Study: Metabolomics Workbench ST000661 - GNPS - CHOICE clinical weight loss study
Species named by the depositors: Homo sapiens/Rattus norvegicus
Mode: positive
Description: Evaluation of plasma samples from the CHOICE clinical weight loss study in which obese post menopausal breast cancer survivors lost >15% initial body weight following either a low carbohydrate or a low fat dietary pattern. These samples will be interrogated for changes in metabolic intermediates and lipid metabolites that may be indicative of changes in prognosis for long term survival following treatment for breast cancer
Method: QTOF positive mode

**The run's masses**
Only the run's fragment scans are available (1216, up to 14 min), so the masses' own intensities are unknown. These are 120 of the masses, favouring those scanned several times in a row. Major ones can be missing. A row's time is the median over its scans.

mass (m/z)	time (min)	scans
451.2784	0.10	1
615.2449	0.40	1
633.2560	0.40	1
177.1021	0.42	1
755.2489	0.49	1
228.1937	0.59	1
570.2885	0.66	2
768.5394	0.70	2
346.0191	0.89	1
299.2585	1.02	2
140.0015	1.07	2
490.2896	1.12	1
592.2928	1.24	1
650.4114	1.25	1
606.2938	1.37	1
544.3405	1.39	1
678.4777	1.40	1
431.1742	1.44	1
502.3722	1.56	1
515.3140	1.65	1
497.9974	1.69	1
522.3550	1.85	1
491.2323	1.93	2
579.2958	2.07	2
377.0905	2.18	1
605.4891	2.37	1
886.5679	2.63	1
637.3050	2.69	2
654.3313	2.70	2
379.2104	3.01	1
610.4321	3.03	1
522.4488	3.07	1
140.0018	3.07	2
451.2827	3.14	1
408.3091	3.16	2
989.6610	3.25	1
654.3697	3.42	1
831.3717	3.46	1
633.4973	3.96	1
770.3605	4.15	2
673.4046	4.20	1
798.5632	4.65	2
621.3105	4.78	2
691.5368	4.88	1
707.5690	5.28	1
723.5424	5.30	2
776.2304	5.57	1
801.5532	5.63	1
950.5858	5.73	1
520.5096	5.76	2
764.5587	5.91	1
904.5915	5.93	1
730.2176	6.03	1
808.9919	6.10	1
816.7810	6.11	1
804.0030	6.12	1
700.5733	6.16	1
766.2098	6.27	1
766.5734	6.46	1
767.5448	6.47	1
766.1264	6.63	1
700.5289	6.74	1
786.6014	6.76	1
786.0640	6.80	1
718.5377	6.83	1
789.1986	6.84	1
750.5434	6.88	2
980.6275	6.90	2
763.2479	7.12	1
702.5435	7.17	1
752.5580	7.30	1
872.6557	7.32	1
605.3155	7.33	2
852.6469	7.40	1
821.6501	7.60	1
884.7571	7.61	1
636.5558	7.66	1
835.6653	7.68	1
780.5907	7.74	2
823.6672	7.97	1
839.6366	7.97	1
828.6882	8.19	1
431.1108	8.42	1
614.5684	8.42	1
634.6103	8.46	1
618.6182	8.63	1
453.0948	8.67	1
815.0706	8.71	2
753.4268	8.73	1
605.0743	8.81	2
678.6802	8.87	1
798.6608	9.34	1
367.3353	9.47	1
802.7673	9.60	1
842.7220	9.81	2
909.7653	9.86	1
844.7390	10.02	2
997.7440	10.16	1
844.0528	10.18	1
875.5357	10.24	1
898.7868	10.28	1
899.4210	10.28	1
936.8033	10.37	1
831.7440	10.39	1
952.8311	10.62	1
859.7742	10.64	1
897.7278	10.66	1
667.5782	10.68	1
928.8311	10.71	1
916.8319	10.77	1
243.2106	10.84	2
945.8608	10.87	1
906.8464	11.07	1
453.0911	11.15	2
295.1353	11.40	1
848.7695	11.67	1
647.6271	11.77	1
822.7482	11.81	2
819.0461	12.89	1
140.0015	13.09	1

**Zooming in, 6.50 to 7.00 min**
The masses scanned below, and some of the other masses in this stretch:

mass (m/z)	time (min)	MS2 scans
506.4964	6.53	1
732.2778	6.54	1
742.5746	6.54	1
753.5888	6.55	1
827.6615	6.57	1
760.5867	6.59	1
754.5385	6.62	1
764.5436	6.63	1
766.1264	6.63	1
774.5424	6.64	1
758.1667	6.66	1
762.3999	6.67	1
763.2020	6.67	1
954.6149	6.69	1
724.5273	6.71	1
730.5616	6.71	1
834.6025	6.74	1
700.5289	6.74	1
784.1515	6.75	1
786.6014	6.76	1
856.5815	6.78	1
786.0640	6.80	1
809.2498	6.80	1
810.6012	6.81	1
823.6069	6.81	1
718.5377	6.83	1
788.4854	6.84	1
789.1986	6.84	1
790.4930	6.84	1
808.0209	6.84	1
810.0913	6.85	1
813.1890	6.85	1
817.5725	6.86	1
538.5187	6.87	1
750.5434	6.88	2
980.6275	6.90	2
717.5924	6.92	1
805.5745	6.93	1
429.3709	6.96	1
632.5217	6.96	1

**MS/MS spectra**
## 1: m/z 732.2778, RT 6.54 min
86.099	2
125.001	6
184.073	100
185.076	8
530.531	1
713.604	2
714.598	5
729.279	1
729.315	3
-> Ranked ion formulas (unconfirmed): C33H47N3NaO12S+, score 0.10.

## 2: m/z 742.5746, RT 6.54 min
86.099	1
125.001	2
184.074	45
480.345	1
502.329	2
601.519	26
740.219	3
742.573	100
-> Level 3: PC O-34:3 | C42H80NO7P | [M+H]+. Sum composition; the individual chains are not resolved.
Peaks:
- 184.074 C5H15NO4P+
- 502.329 C26H49NO6P+
- 601.519 C39H69O4+
- 742.573 C42H81NO7P+ precursor

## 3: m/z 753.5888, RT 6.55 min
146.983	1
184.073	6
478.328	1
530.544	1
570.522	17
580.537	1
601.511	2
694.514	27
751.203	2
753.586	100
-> Likely the lipid SM 36:1;O2 (C41H83N2O6P, [M+Na]+). (p = 0.89).
Peaks:
- 570.522 C36H69NNaO2+
- 694.514 C38H74NNaO6P+
- 753.586 C41H83N2NaO6P+ precursor

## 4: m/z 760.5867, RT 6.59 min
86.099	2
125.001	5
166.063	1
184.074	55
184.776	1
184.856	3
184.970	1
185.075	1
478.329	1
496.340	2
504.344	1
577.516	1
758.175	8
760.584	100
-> phosphatidylcholine; PC 34:1; C42H82NO8P; [M+H]+.
Peaks:
- 125.001 C2H6O4P+
- 184.074 C5H15NO4P+
- 496.340 C24H51NO7P+
- 760.584 C42H83NO8P+ precursor

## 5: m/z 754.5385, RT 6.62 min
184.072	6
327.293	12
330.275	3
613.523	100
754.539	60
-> Ion formula C42H77NO8P+; adduct and structure open. (p = 1.00). Likely class: Glycerophospholipids.
Peaks:
- 327.293 C23H37N+•
- 613.523 C40H69O4+
- 754.539 C42H77NO8P+ precursor

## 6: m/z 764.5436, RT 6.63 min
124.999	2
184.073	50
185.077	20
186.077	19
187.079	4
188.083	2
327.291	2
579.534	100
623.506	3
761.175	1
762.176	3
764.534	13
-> [M+H]+ of PS 34:0, C40H78NO10P (rule-based lipid annotation).
Peaks:
- 186.077 C8H12NO4+
- 579.534 C37H71O4+

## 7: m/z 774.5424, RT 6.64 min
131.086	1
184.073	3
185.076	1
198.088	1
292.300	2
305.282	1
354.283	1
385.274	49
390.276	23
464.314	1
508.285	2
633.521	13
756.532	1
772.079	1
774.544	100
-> Ion formula C45H77NO7P+; adduct and structure open. (p = 1.00). Likely class: Glycerophospholipids.
Peaks:
- 184.073 C5H15NO4P+
- 390.276 C20H41NO4P+
- 508.285 C27H43NO6P+
- 774.544 C45H77NO7P+ precursor

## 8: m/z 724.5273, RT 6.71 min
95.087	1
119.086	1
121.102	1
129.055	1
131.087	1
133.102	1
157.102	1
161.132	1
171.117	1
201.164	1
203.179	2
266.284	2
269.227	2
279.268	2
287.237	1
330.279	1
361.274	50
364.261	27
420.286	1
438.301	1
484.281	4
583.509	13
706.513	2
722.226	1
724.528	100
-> Tentatively the lipid PE O-36:5 (C41H74NO7P, [M+H]+). (p = 0.59).
Peaks:
- 203.179 C15H23+
- 266.284 C18H36N+
- 269.227 C20H29+
- 279.268 C19H35O+
- 361.274 C23H37O3+
- 364.261 C18H39NO4P+
- 484.281 C25H43NO6P+
- 583.509 C39H67O3+
- 724.528 C41H75NO7P+ precursor

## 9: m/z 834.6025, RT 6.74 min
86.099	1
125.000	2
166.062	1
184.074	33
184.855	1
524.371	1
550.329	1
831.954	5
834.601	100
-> Fragments are those of a phosphatidylcholine. Mass fits PC 40:6, C48H84NO8P, as [M+H]+.
Peaks:
- 125.000 C2H6O4P+
- 184.074 C5H15NO4P+
- 834.601 C48H85NO8P+ precursor

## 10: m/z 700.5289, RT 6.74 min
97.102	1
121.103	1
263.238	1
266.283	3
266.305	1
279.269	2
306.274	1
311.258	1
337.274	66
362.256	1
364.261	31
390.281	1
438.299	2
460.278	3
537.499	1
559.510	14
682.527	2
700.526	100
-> Tentatively the lipid PE O-34:3 (C39H74NO7P, [M+H]+). (p = 0.58).
Peaks:
- 337.274 C21H37O3+
- 364.261 C18H39NO4P+
- 559.510 C37H67O3+
- 700.526 C39H75NO7P+ precursor

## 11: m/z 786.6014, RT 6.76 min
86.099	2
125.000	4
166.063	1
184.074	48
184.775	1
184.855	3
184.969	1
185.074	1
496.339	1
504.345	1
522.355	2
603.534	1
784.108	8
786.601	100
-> Fragments are those of a phosphatidylcholine. Mass fits PC 36:2, C44H84NO8P, as [M+H]+. Only the total of carbons and double bonds is known.
Peaks:
- 125.000 C2H6O4P+
- 184.074 C5H15NO4P+
- 786.601 C44H85NO8P+ precursor

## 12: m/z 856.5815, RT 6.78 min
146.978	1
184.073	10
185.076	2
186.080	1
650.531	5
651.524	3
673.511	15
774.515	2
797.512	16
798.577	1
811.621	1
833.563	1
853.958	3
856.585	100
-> Appears at about the same time as scan 9, and the two masses fit one molecule, C48H84NO8P, as [M+H]+ there and [M+Na]+ here. Likely the lipid PC 40:6 (C48H84NO8P, [M+Na]+). A better scan would help confirm this. (p = 0.74).
Peaks:
- 774.515 C43H76NaO8P+•
- 797.512 C45H75NaO8P+
- 856.585 C48H84NNaO8P+ precursor

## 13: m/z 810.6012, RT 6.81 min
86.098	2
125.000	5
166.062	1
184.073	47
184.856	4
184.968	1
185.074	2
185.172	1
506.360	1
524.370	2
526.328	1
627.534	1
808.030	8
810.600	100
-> Fragments are those of a phosphatidylcholine. Mass fits PC 38:4, C46H84NO8P, as [M+H]+.
Peaks:
- 125.000 C2H6O4P+
- 184.073 C5H15NO4P+
- 524.370 C26H55NO7P+
- 810.600 C46H85NO8P+ precursor

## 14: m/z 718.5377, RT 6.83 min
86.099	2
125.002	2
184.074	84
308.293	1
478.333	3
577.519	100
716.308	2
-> Ion formula C39H77NO8P+; adduct and structure open. (p = 1.00). Likely class: Glycerophospholipids.
Peaks:
- 184.074 C5H15NO4P+
- 577.519 C37H69O4+

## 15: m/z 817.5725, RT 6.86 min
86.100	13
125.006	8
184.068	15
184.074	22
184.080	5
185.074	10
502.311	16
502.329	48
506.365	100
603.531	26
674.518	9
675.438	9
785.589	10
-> Best ion formula, uncertain: C48H82O8P+. This ion alone may not settle the call.

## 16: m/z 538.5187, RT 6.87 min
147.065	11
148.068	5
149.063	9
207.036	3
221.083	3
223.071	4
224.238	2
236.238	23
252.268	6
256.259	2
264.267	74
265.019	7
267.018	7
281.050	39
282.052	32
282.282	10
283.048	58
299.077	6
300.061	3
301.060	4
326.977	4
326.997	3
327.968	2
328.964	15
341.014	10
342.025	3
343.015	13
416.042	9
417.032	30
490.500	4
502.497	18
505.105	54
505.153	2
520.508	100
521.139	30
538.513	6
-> Level 3: Cer 34:1;O2 | C34H67NO3 | [M+H]+. Sum composition; the individual chains are not resolved.
Peaks:
- 236.238 C16H30N+
- 502.497 C34H64NO+
- 520.508 C34H66NO2+

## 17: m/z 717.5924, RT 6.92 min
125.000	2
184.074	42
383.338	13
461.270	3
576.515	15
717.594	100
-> sphingomyelin; SM 35:1;O2; C40H81N2O6P; [M+H]+.
Peaks:
- 125.000 C2H6O4P+
- 184.074 C5H15NO4P+
- 576.515 C33H71NO4P+
- 717.594 C40H82N2O6P+ precursor

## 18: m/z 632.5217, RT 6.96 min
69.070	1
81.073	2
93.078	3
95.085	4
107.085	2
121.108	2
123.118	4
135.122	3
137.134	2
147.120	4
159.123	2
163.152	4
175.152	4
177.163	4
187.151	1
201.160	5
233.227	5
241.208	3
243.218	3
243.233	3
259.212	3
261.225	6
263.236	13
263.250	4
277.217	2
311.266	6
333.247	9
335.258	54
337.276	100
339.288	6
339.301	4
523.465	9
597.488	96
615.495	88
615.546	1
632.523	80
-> Fragments are those of a diacylglycerol. Mass fits DG 18:2_18:3, C39H66O5, as [M+NH4]+. Double-bond positions are not determined.
Peaks:
- 233.227 C17H29+
- 263.236 C18H31O+
- 335.258 C21H35O3+
- 337.276 C21H37O3+
- 597.488 C39H65O4+
- 632.523 C39H70NO5+ precursor

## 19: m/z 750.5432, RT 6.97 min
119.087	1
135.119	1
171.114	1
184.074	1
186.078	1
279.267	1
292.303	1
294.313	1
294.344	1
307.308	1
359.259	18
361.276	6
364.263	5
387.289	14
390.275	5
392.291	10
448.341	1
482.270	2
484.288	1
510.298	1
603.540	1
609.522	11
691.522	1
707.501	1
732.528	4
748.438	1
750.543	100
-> Ion formula C43H77NO7P+; adduct and structure open. (p = 1.00). Likely class: Glycerophospholipids.
Peaks:
- 184.074 C5H15NO4P+
- 359.259 C23H35O3+
- 361.276 C23H37O3+
- 387.289 C25H39O3+
- 390.275 C20H41NO4P+
- 392.291 C24H40O4+•
- 482.270 C25H41NO6P+
- 707.501 C41H72O7P+
- 750.543 C43H77NO7P+ precursor

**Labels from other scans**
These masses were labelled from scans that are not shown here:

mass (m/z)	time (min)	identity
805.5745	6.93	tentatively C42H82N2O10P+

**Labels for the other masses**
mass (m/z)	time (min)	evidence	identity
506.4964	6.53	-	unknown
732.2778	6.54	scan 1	unknown
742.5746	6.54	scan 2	PC O-34:3, C42H80NO7P [M+H]+
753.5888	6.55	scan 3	likely SM 36:1;O2, C41H83N2O6P [M+Na]+
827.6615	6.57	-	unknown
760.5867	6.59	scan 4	PC 34:1, C42H82NO8P [M+H]+
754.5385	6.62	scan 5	C42H77NO8P+
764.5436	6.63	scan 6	PS 34:0, C40H78NO10P [M+H]+
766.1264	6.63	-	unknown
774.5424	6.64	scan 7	C45H77NO7P+
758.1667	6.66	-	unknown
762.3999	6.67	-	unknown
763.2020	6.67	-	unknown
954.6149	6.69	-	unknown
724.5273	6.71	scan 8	tentatively PE O-36:5, C41H74NO7P [M+H]+
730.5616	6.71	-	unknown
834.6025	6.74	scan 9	PC 40:6, C48H84NO8P [M+H]+
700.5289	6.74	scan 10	tentatively PE O-34:3, C39H74NO7P [M+H]+
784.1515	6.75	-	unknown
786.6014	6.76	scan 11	PC 36:2, C44H84NO8P [M+H]+
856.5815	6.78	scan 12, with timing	probably [M+Na]+ of the molecule that gives 834.6025 (PC 40:6)
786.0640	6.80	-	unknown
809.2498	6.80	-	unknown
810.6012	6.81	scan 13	PC 38:4, C46H84NO8P [M+H]+
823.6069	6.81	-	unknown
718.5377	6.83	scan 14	C39H77NO8P+
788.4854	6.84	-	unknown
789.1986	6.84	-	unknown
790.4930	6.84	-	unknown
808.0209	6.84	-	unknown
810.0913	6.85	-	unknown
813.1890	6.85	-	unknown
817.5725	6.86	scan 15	tentatively C48H82O8P+
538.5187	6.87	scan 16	Cer 34:1;O2, C34H67NO3 [M+H]+
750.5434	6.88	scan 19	C43H77NO7P+
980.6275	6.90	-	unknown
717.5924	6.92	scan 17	SM 35:1;O2, C40H81N2O6P [M+H]+
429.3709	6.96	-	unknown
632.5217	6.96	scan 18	DG 18:2_18:3, C39H66O5 [M+NH4]+

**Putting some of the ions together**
- At 6.74 min, 2 masses probably come from one molecule, PC 40:6 (C48H84NO8P): 834.6025 [M+H]+ and 856.5815 [M+Na]+.